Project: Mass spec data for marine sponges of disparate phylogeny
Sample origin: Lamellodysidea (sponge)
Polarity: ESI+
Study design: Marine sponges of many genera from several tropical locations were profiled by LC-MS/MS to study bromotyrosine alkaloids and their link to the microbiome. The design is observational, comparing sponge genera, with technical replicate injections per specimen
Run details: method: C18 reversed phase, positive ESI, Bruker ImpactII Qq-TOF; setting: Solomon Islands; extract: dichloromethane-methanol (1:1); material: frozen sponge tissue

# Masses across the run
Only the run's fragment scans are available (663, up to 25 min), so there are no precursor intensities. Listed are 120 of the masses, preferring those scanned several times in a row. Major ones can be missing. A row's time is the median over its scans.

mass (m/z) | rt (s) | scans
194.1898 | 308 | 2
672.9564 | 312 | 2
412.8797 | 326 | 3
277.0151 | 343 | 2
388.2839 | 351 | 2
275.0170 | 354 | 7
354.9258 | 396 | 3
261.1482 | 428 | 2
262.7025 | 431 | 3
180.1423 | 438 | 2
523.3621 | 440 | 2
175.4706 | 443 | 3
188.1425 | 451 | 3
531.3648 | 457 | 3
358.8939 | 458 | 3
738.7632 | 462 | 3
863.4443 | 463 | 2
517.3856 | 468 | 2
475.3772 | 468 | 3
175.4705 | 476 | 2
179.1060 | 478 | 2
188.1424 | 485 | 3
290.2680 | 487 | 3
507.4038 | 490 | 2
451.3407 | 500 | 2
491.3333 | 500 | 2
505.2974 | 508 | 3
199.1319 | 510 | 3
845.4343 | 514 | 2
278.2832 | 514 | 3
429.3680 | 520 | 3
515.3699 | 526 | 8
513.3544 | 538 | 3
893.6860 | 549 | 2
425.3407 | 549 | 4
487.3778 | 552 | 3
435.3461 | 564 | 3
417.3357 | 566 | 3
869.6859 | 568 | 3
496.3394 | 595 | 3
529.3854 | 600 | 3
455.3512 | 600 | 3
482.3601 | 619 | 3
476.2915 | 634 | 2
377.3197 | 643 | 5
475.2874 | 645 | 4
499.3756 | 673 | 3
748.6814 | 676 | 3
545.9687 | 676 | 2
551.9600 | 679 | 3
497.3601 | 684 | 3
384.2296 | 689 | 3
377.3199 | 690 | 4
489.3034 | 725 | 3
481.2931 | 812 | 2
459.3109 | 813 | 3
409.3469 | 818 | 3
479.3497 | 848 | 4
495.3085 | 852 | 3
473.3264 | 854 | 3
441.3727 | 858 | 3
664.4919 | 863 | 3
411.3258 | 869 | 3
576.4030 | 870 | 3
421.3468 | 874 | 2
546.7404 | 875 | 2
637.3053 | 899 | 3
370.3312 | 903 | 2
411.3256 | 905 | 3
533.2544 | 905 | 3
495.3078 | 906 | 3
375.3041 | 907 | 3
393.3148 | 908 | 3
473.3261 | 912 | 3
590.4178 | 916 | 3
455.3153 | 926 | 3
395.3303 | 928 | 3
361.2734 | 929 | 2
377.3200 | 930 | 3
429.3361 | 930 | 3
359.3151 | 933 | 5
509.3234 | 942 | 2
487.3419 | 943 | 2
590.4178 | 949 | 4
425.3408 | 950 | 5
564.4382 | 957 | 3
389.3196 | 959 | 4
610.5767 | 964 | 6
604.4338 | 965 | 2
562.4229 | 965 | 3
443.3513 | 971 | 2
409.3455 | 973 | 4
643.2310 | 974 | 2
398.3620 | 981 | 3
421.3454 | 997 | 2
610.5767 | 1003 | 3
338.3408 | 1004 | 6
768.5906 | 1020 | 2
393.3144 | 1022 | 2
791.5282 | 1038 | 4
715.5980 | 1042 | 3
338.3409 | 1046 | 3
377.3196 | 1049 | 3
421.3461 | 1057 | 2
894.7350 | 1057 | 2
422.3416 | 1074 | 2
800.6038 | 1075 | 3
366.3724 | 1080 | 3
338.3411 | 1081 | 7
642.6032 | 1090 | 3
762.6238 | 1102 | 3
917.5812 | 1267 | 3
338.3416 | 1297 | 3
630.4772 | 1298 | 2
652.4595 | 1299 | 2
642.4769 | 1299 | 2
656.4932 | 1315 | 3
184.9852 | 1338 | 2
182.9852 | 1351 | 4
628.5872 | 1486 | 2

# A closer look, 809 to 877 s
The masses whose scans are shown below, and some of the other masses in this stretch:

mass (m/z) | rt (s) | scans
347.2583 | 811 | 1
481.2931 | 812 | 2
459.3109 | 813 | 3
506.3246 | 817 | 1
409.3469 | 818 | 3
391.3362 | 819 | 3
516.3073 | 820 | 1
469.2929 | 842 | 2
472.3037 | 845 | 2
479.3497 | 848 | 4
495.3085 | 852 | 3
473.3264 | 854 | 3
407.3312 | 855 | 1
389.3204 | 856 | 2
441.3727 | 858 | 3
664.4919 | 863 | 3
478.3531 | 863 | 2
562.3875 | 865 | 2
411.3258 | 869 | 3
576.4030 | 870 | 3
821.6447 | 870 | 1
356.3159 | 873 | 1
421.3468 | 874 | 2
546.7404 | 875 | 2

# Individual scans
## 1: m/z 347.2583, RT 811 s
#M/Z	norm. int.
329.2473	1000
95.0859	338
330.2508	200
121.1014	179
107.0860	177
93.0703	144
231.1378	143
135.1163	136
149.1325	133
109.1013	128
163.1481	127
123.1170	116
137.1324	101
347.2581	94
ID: Ion formula C22H35O3+; adduct and structure open.
Peak formulas, by exact mass:
- 347.2581 = C22H35O3+ precursor
- 329.2473 = C22H33O2+
- 231.1378 = C15H19O2+
- 163.1481 = C12H19+
- 149.1325 = C11H17+
- 137.1324 = C10H17+
- 135.1163 = C10H15+
- 123.1170 = C9H15+
- 121.1014 = C9H13+
- 109.1013 = C8H13+
- 107.0860 = C8H11+
- 95.0859 = C7H11+
- 93.0703 = C7H9+

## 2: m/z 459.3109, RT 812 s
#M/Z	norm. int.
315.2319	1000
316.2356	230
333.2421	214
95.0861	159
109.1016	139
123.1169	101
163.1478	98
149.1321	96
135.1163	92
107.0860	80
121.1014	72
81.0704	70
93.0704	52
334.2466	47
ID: Likely formula C28H42O5 ([M+H]+, ion C28H43O5+).
Structure candidates for C28H42O5 [M+H]+, most likely first:
- 0.25 Chaxine B, CC(C)C(C)C=CC(C)C1CCC2C(=CC(=O)OC3(C)CCC(O)CC3=O)C(=O)CCC21C
- 0.13 CC(C)C(C)C=CC(C)C1CCC2C(=CC(=O)OC3CCC(C)(O)C(=O)C3)C(=O)CCC21C
- 0.62 none of these
Peak formulas, by exact mass:
- 333.2421 = C21H33O3+
- 315.2319 = C21H31O2+
- 163.1478 = C12H19+
- 149.1321 = C11H17+
- 135.1163 = C10H15+
- 123.1169 = C9H15+
- 121.1014 = C9H13+
- 109.1016 = C8H13+
- 107.0860 = C8H11+
- 95.0861 = C7H11+
- 93.0704 = C7H9+
- 81.0704 = C6H9+

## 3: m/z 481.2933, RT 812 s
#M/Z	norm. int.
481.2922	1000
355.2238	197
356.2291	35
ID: Appears at about the same time as scan 2, and together they fit one molecule, C28H42O5, as [M+H]+ there and [M+Na]+ here. The ion is then C28H42NaO5+.
Peak formulas, by exact mass:
- 481.2922 = C28H42NaO5+ precursor
- 355.2238 = C21H32NaO3+

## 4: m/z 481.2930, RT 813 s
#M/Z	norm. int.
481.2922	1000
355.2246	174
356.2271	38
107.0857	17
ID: Appears at about the same time as scan 2, and the two masses fit one molecule, C28H42O5, as [M+H]+ there and [M+Na]+ here. The ion is then C28H42NaO5+.
Structure candidates for C28H42O5 [M+Na]+, most likely first:
- 0.29 Chaxine B, CC(C)C(C)C=CC(C)C1CCC2C(=CC(=O)OC3(C)CCC(O)CC3=O)C(=O)CCC21C
- 0.71 none of these
Peak formulas, by exact mass:
- 481.2922 = C28H42NaO5+ precursor
- 355.2246 = C21H32NaO3+
- 107.0857 = C8H11+

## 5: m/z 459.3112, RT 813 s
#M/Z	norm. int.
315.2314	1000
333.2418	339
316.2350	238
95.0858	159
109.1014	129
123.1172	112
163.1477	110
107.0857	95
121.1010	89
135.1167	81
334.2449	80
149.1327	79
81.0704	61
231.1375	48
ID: Likely formula C28H42O5 ([M+H]+, ion C28H43O5+).
Structure candidates for C28H42O5 [M+H]+, most likely first:
- 0.25 Chaxine B, CC(C)C(C)C=CC(C)C1CCC2C(=CC(=O)OC3(C)CCC(O)CC3=O)C(=O)CCC21C
- 0.13 CC(C)C(C)C=CC(C)C1CCC2C(=CC(=O)OC3CCC(C)(O)C(=O)C3)C(=O)CCC21C
- 0.62 none of these
Peak formulas, by exact mass:
- 333.2418 = C21H33O3+
- 315.2314 = C21H31O2+
- 231.1375 = C15H19O2+
- 163.1477 = C12H19+
- 149.1327 = C11H17+
- 135.1167 = C10H15+
- 123.1172 = C9H15+
- 121.1010 = C9H13+
- 109.1014 = C8H13+
- 107.0857 = C8H11+
- 95.0858 = C7H11+
- 81.0704 = C6H9+

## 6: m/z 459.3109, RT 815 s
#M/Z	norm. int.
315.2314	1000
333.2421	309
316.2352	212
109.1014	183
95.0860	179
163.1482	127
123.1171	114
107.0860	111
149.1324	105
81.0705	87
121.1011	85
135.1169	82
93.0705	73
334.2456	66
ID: Likely formula C28H42O5 ([M+H]+, ion C28H43O5+). Likely class: Prenol lipids.
Structure candidates for C28H42O5 [M+H]+, most likely first:
- 0.25 Chaxine B, CC(C)C(C)C=CC(C)C1CCC2C(=CC(=O)OC3(C)CCC(O)CC3=O)C(=O)CCC21C
- 0.13 CC(C)C(C)C=CC(C)C1CCC2C(=CC(=O)OC3CCC(C)(O)C(=O)C3)C(=O)CCC21C
- 0.62 none of these
Peak formulas, by exact mass:
- 333.2421 = C21H33O3+
- 315.2314 = C21H31O2+
- 163.1482 = C12H19+
- 149.1324 = C11H17+
- 135.1169 = C10H15+
- 123.1171 = C9H15+
- 121.1011 = C9H13+
- 109.1014 = C8H13+
- 107.0860 = C8H11+
- 95.0860 = C7H11+
- 93.0705 = C7H9+
- 81.0705 = C6H9+

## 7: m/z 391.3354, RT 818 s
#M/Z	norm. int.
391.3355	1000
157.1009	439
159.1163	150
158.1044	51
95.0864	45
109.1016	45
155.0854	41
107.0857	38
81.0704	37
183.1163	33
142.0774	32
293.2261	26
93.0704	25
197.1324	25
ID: Ion formula probably C29H43+. Another ion of the same compound would help confirm this.
Peak formulas, by exact mass:
- 391.3355 = C29H43+ precursor
- 293.2261 = C22H29+
- 197.1324 = C15H17+
- 183.1163 = C14H15+
- 159.1163 = C12H15+
- 157.1009 = C12H13+
- 155.0854 = C12H11+
- 109.1016 = C8H13+
- 107.0857 = C8H11+
- 95.0864 = C7H11+
- 93.0704 = C7H9+
- 81.0704 = C6H9+

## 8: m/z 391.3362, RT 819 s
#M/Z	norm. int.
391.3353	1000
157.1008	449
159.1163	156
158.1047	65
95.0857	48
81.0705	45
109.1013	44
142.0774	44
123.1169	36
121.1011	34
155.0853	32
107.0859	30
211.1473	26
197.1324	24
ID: Ion formula probably C29H43+. Another ion of the same compound would help confirm this.
Peak formulas, by exact mass:
- 391.3353 = C29H43+ precursor
- 211.1473 = C16H19+
- 197.1324 = C15H17+
- 159.1163 = C12H15+
- 157.1008 = C12H13+
- 155.0853 = C12H11+
- 123.1169 = C9H15+
- 121.1011 = C9H13+
- 109.1013 = C8H13+
- 107.0859 = C8H11+
- 95.0857 = C7H11+
- 81.0705 = C6H9+

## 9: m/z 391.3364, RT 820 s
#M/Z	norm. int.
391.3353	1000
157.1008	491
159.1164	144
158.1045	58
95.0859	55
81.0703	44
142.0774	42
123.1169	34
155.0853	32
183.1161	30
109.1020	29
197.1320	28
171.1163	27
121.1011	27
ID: Ion formula probably C29H43+. Another ion of the same compound would help confirm this.
Peak formulas, by exact mass:
- 391.3353 = C29H43+ precursor
- 197.1320 = C15H17+
- 183.1161 = C14H15+
- 171.1163 = C13H15+
- 159.1164 = C12H15+
- 157.1008 = C12H13+
- 155.0853 = C12H11+
- 123.1169 = C9H15+
- 121.1011 = C9H13+
- 109.1020 = C8H13+
- 95.0859 = C7H11+
- 81.0703 = C6H9+

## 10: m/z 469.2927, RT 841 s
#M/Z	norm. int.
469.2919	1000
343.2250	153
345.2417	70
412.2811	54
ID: Likely formula C27H42O5 ([M+Na]+, ion C27H42NaO5+). This scan alone may not settle the call.
Peak formulas, by exact mass:
- 469.2919 = C27H42NaO5+ precursor
- 345.2417 = C22H33O3+

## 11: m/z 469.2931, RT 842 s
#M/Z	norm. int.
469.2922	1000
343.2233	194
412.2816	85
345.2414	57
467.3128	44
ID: Likely formula C27H42O5 ([M+Na]+, ion C27H42NaO5+). This scan alone may not settle the call.
Peak formulas, by exact mass:
- 469.2922 = C27H42NaO5+ precursor
- 343.2233 = C20H32NaO3+

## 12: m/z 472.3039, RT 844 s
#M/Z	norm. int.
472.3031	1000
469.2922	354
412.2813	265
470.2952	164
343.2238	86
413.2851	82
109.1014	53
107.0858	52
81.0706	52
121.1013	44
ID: Likely formula C26H43NO5 ([M+Na]+, ion C26H43NNaO5+).

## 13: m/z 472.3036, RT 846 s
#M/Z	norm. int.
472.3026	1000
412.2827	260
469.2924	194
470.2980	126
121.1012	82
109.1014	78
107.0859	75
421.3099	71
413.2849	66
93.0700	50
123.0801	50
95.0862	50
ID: Likely formula C26H43NO5 ([M+Na]+, ion C26H43NNaO5+).
Peak formulas, by exact mass:
- 412.2827 = C24H39NNaO3+
- 123.0801 = C8H11O+
- 121.1012 = C9H13+
- 109.1014 = C8H13+
- 107.0859 = C8H11+
- 95.0862 = C7H11+
- 93.0700 = C7H9+

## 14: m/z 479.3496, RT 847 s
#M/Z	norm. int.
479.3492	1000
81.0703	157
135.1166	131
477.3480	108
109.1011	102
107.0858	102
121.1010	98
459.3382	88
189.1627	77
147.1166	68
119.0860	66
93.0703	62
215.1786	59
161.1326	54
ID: Ion formula probably C32H47O3+.
Peak formulas, by exact mass:
- 479.3492 = C32H47O3+ precursor
- 215.1786 = C16H23+
- 189.1627 = C14H21+
- 161.1326 = C12H17+
- 147.1166 = C11H15+
- 135.1166 = C10H15+
- 121.1010 = C9H13+
- 119.0860 = C9H11+
- 109.1011 = C8H13+
- 107.0858 = C8H11+
- 93.0703 = C7H9+
- 81.0703 = C6H9+

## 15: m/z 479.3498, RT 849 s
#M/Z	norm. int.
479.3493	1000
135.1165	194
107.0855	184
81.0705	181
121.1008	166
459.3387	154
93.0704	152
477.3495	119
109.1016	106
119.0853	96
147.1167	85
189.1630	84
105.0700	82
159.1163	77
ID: Ion formula probably C32H47O3+.
Peak formulas, by exact mass:
- 479.3493 = C32H47O3+ precursor
- 189.1630 = C14H21+
- 159.1163 = C12H15+
- 147.1167 = C11H15+
- 135.1165 = C10H15+
- 121.1008 = C9H13+
- 119.0853 = C9H11+
- 109.1016 = C8H13+
- 107.0855 = C8H11+
- 105.0700 = C8H9+
- 93.0704 = C7H9+
- 81.0705 = C6H9+

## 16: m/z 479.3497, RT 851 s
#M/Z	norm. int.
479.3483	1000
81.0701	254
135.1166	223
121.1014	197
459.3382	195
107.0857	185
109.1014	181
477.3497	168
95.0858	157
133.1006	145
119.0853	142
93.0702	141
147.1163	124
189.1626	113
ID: Candidate ion formulas, none certain: C32H47O3+, score 0.56; C27H47N2O5+, score 0.14. If right, neutral C32H46O3, [M+H]+. If C32H47O3+: fragment formulas: 147.1163 C11H15+, 135.1166 C10H15+, 133.1006 C10H13+, 121.1014 C9H13+, 119.0853 C9H11+, 109.1014 C8H13+, 107.0857 C8H11+, 95.0858 C7H11+, 93.0702 C7H9+, 81.0701 C6H9+.

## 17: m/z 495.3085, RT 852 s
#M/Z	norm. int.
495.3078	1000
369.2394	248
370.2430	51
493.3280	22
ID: Ion formula probably C29H44NaO5+. Another ion of the same compound would help confirm this.
Peak formulas, by exact mass:
- 495.3078 = C29H44NaO5+ precursor
- 369.2394 = C22H34NaO3+

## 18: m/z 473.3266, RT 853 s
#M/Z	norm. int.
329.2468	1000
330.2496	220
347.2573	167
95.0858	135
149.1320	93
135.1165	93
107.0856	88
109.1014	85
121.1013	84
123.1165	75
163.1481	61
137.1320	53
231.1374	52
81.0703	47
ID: Likely formula C29H44O5 ([M+H]+, ion C29H45O5+). Likely class: Prenol lipids.
Peak formulas, by exact mass:
- 347.2573 = C22H35O3+
- 329.2468 = C22H33O2+
- 231.1374 = C15H19O2+
- 163.1481 = C12H19+
- 149.1320 = C11H17+
- 137.1320 = C10H17+
- 135.1165 = C10H15+
- 123.1165 = C9H15+
- 121.1013 = C9H13+
- 109.1014 = C8H13+
- 107.0856 = C8H11+
- 95.0858 = C7H11+
- 81.0703 = C6H9+

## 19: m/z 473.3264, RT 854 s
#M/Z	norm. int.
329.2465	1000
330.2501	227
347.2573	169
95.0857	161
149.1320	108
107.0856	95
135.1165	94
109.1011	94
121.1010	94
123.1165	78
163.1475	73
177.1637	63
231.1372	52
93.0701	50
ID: Likely formula C29H44O5 ([M+H]+, ion C29H45O5+).
Peak formulas, by exact mass:
- 347.2573 = C22H35O3+
- 329.2465 = C22H33O2+
- 231.1372 = C15H19O2+
- 177.1637 = C13H21+
- 163.1475 = C12H19+
- 149.1320 = C11H17+
- 135.1165 = C10H15+
- 123.1165 = C9H15+
- 121.1010 = C9H13+
- 109.1011 = C8H13+
- 107.0856 = C8H11+
- 95.0857 = C7H11+
- 93.0701 = C7H9+

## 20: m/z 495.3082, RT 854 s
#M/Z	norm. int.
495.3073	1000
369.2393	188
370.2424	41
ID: Appears at about the same time as scan 18, and together they fit one molecule, C29H44O5, as [M+H]+ there and [M+Na]+ here. That would make the ion C29H44NaO5+.
Peak formulas, by exact mass:
- 495.3073 = C29H44NaO5+ precursor
- 369.2393 = C22H34NaO3+

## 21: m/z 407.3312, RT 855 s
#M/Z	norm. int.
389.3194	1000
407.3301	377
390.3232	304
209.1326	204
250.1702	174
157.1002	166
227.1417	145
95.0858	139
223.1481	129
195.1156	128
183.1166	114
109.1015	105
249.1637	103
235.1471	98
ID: Ion formula probably C29H43O+.
Peak formulas, by exact mass:
- 407.3301 = C29H43O+ precursor
- 389.3194 = C29H41+
- 250.1702 = C19H22+•
- 249.1637 = C19H21+
- 235.1471 = C18H19+
- 227.1417 = C16H19O+
- 223.1481 = C17H19+
- 209.1326 = C16H17+
- 183.1166 = C14H15+
- 157.1002 = C12H13+
- 109.1015 = C8H13+
- 95.0858 = C7H11+

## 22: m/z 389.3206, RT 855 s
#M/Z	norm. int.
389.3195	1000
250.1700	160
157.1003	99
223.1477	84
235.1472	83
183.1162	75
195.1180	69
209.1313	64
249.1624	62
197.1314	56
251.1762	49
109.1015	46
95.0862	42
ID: Ion formula probably C29H41+. Another ion of the same compound would help confirm this.
Peak formulas, by exact mass:
- 389.3195 = C29H41+ precursor
- 249.1624 = C19H21+
- 235.1472 = C18H19+
- 223.1477 = C17H19+
- 209.1313 = C16H17+
- 197.1314 = C15H17+
- 183.1162 = C14H15+
- 157.1003 = C12H13+
- 109.1015 = C8H13+
- 95.0862 = C7H11+

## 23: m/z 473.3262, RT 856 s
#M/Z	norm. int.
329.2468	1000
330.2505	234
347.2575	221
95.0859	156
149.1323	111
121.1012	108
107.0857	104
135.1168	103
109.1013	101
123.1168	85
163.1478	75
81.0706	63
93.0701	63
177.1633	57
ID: Likely formula C29H44O5 ([M+H]+, ion C29H45O5+). Likely class: Prenol lipids.
Peak formulas, by exact mass:
- 347.2575 = C22H35O3+
- 329.2468 = C22H33O2+
- 177.1633 = C13H21+
- 163.1478 = C12H19+
- 149.1323 = C11H17+
- 135.1168 = C10H15+
- 123.1168 = C9H15+
- 121.1012 = C9H13+
- 109.1013 = C8H13+
- 107.0857 = C8H11+
- 95.0859 = C7H11+
- 93.0701 = C7H9+
- 81.0706 = C6H9+

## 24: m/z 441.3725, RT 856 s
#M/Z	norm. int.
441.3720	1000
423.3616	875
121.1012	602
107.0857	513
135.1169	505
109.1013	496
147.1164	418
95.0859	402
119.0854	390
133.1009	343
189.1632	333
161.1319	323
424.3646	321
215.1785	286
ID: Likely formula C30H48O2 ([M+H]+, ion C30H49O2+).
Structure candidates, most likely first:
- 0.14 Soyaspongenol C, CC1(C)C=CC2(C)CCC3(C)C(=CCC4C5(C)CCC(O)C(C)(CO)C5CCC43C)C2C1 as [M+H]+
- 0.08 soyasapogenol B, CC1(C)CC(O)C2(C)CCC3(C)C(=CCC4C5(C)CCC(O)C(C)(CO)C5CCC43C)C2C1 as [M+H-H2O]+
- 0.03 CC1C(=O)CCC2C1(C)CCC1C2(C)CCC2(C)C3CC(C)(CO)CCC3(CO)CCC12C as [M+H-H2O]+
- 0.75 none of these
Peak formulas, by exact mass:
- 441.3720 = C30H49O2+ precursor
- 423.3616 = C30H47O+
- 215.1785 = C16H23+
- 189.1632 = C14H21+
- 161.1319 = C12H17+
- 147.1164 = C11H15+
- 135.1169 = C10H15+
- 133.1009 = C10H13+
- 121.1012 = C9H13+
- 119.0854 = C9H11+
- 109.1013 = C8H13+
- 107.0857 = C8H11+
- 95.0859 = C7H11+

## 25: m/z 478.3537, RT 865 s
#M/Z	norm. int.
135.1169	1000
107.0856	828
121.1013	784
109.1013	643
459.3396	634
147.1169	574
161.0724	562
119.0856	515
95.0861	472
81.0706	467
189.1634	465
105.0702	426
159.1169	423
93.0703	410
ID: Ion formula C28H48NO5+; adduct and structure open.
Peak formulas, by exact mass:
- 189.1634 = C14H21+
- 159.1169 = C12H15+
- 147.1169 = C11H15+
- 135.1169 = C10H15+
- 121.1013 = C9H13+
- 119.0856 = C9H11+
- 109.1013 = C8H13+
- 107.0856 = C8H11+
- 105.0702 = C8H9+
- 95.0861 = C7H11+
- 93.0703 = C7H9+
- 81.0706 = C6H9+

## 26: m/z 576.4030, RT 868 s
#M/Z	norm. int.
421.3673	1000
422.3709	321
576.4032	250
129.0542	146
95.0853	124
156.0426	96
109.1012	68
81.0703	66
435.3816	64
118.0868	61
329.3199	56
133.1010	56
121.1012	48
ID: Ion formula probably C30H59NO7P+.
Peak formulas, by exact mass:
- 576.4032 = C30H59NO7P+ precursor
- 435.3816 = C28H51O3+
- 421.3673 = C27H49O3+
- 329.3199 = C24H41+
- 156.0426 = C3H11NO4P+
- 133.1010 = C10H13+
- 129.0542 = C6H9O3+
- 121.1012 = C9H13+
- 118.0868 = C5H12NO2+
- 109.1012 = C8H13+
- 95.0853 = C7H11+
- 81.0703 = C6H9+

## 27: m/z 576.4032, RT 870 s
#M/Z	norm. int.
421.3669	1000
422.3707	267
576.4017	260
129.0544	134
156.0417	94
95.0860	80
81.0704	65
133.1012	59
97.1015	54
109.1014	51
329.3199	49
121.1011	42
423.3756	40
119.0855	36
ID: Ion formula probably C30H59NO7P+.
Peak formulas, by exact mass:
- 576.4017 = C30H59NO7P+ precursor
- 421.3669 = C27H49O3+
- 329.3199 = C24H41+
- 156.0417 = C3H11NO4P+
- 133.1012 = C10H13+
- 129.0544 = C6H9O3+
- 121.1011 = C9H13+
- 109.1014 = C8H13+
- 97.1015 = C7H13+
- 95.0860 = C7H11+
- 81.0704 = C6H9+

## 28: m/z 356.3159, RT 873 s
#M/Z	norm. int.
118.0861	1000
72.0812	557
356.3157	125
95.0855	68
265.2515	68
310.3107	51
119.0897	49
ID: Ion formula C21H42NO3+; adduct and structure open. Likely class: Carboxylic acids and derivatives.
Structure candidates for C21H41NO3 [M+H]+, most likely first:
- 0.16 N-Palmitoyl valine, CCCCCCCCCCCCCCCC(=O)NC(C(=O)O)C(C)C
- 0.84 none of these
Peak formulas, by exact mass:
- 356.3157 = C21H42NO3+ precursor
- 310.3107 = C20H40NO+
- 265.2515 = C18H33O+
- 118.0861 = C5H12NO2+
- 95.0855 = C7H11+
- 72.0812 = C4H10N+

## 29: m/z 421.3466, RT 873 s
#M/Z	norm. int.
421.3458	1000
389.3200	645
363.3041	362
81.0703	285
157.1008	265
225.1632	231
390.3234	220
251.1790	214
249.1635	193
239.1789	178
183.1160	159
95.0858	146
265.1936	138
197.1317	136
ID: Ion formula probably C30H45O+.
Peak formulas, by exact mass:
- 421.3458 = C30H45O+ precursor
- 389.3200 = C29H41+
- 363.3041 = C27H39+
- 265.1936 = C20H25+
- 251.1790 = C19H23+
- 249.1635 = C19H21+
- 239.1789 = C18H23+
- 225.1632 = C17H21+
- 197.1317 = C15H17+
- 183.1160 = C14H15+
- 157.1008 = C12H13+
- 95.0858 = C7H11+
- 81.0703 = C6H9+

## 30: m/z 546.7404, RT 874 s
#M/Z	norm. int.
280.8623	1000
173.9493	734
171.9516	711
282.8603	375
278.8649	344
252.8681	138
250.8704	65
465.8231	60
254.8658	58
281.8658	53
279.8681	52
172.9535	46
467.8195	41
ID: Reads as inorganic or metal-containing ion.

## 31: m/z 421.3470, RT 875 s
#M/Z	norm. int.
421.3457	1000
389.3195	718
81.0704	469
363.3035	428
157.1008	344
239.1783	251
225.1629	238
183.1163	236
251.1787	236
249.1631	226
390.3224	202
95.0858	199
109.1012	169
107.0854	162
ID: Ion formula probably C30H45O+.
Peak formulas, by exact mass:
- 421.3457 = C30H45O+ precursor
- 389.3195 = C29H41+
- 363.3035 = C27H39+
- 251.1787 = C19H23+
- 249.1631 = C19H21+
- 239.1783 = C18H23+
- 225.1629 = C17H21+
- 183.1163 = C14H15+
- 157.1008 = C12H13+
- 109.1012 = C8H13+
- 107.0854 = C8H11+
- 95.0858 = C7H11+
- 81.0704 = C6H9+

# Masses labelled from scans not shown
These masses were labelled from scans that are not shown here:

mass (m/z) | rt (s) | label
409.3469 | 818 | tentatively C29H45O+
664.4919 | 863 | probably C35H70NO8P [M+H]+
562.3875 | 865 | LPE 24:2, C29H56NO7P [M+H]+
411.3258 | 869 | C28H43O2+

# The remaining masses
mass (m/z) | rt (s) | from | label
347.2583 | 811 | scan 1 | C22H35O3+
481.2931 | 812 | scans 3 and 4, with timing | probably [M+Na]+ of the molecule that gives 459.3109 (C28H42O5)
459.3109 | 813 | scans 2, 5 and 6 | probably C28H42O5 [M+H]+
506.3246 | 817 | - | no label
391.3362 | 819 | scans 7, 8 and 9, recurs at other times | tentatively C29H43+ (perhaps background, or a peak's tail)
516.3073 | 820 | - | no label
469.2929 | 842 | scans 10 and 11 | probably C27H42O5 [M+Na]+
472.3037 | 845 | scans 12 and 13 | probably C26H43NO5 [M+Na]+
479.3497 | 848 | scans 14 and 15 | tentatively C32H47O3+
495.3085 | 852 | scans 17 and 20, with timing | probably [M+Na]+ of the molecule that gives 473.3264 (C29H44O5)
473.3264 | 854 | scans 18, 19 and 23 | probably C29H44O5 [M+H]+
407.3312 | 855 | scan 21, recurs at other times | tentatively C29H43O+ (perhaps background, or a peak's tail)
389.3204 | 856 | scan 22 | tentatively C29H41+
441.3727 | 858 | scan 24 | probably C30H48O2 [M+H]+
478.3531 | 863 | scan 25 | C28H48NO5+
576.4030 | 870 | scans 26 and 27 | tentatively C30H59NO7P+
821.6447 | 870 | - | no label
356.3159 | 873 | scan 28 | C21H42NO3+
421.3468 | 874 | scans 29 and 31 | tentatively C30H45O+
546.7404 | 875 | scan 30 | probably an inorganic or metal-containing ion

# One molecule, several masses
- At 813 s, 2 masses probably come from one molecule, C28H42O5: 459.3109 [M+H]+ and 481.2931 [M+Na]+.
- At 854 s, 2 masses probably come from one molecule, C29H44O5: 473.3264 [M+H]+ and 495.3085 [M+Na]+.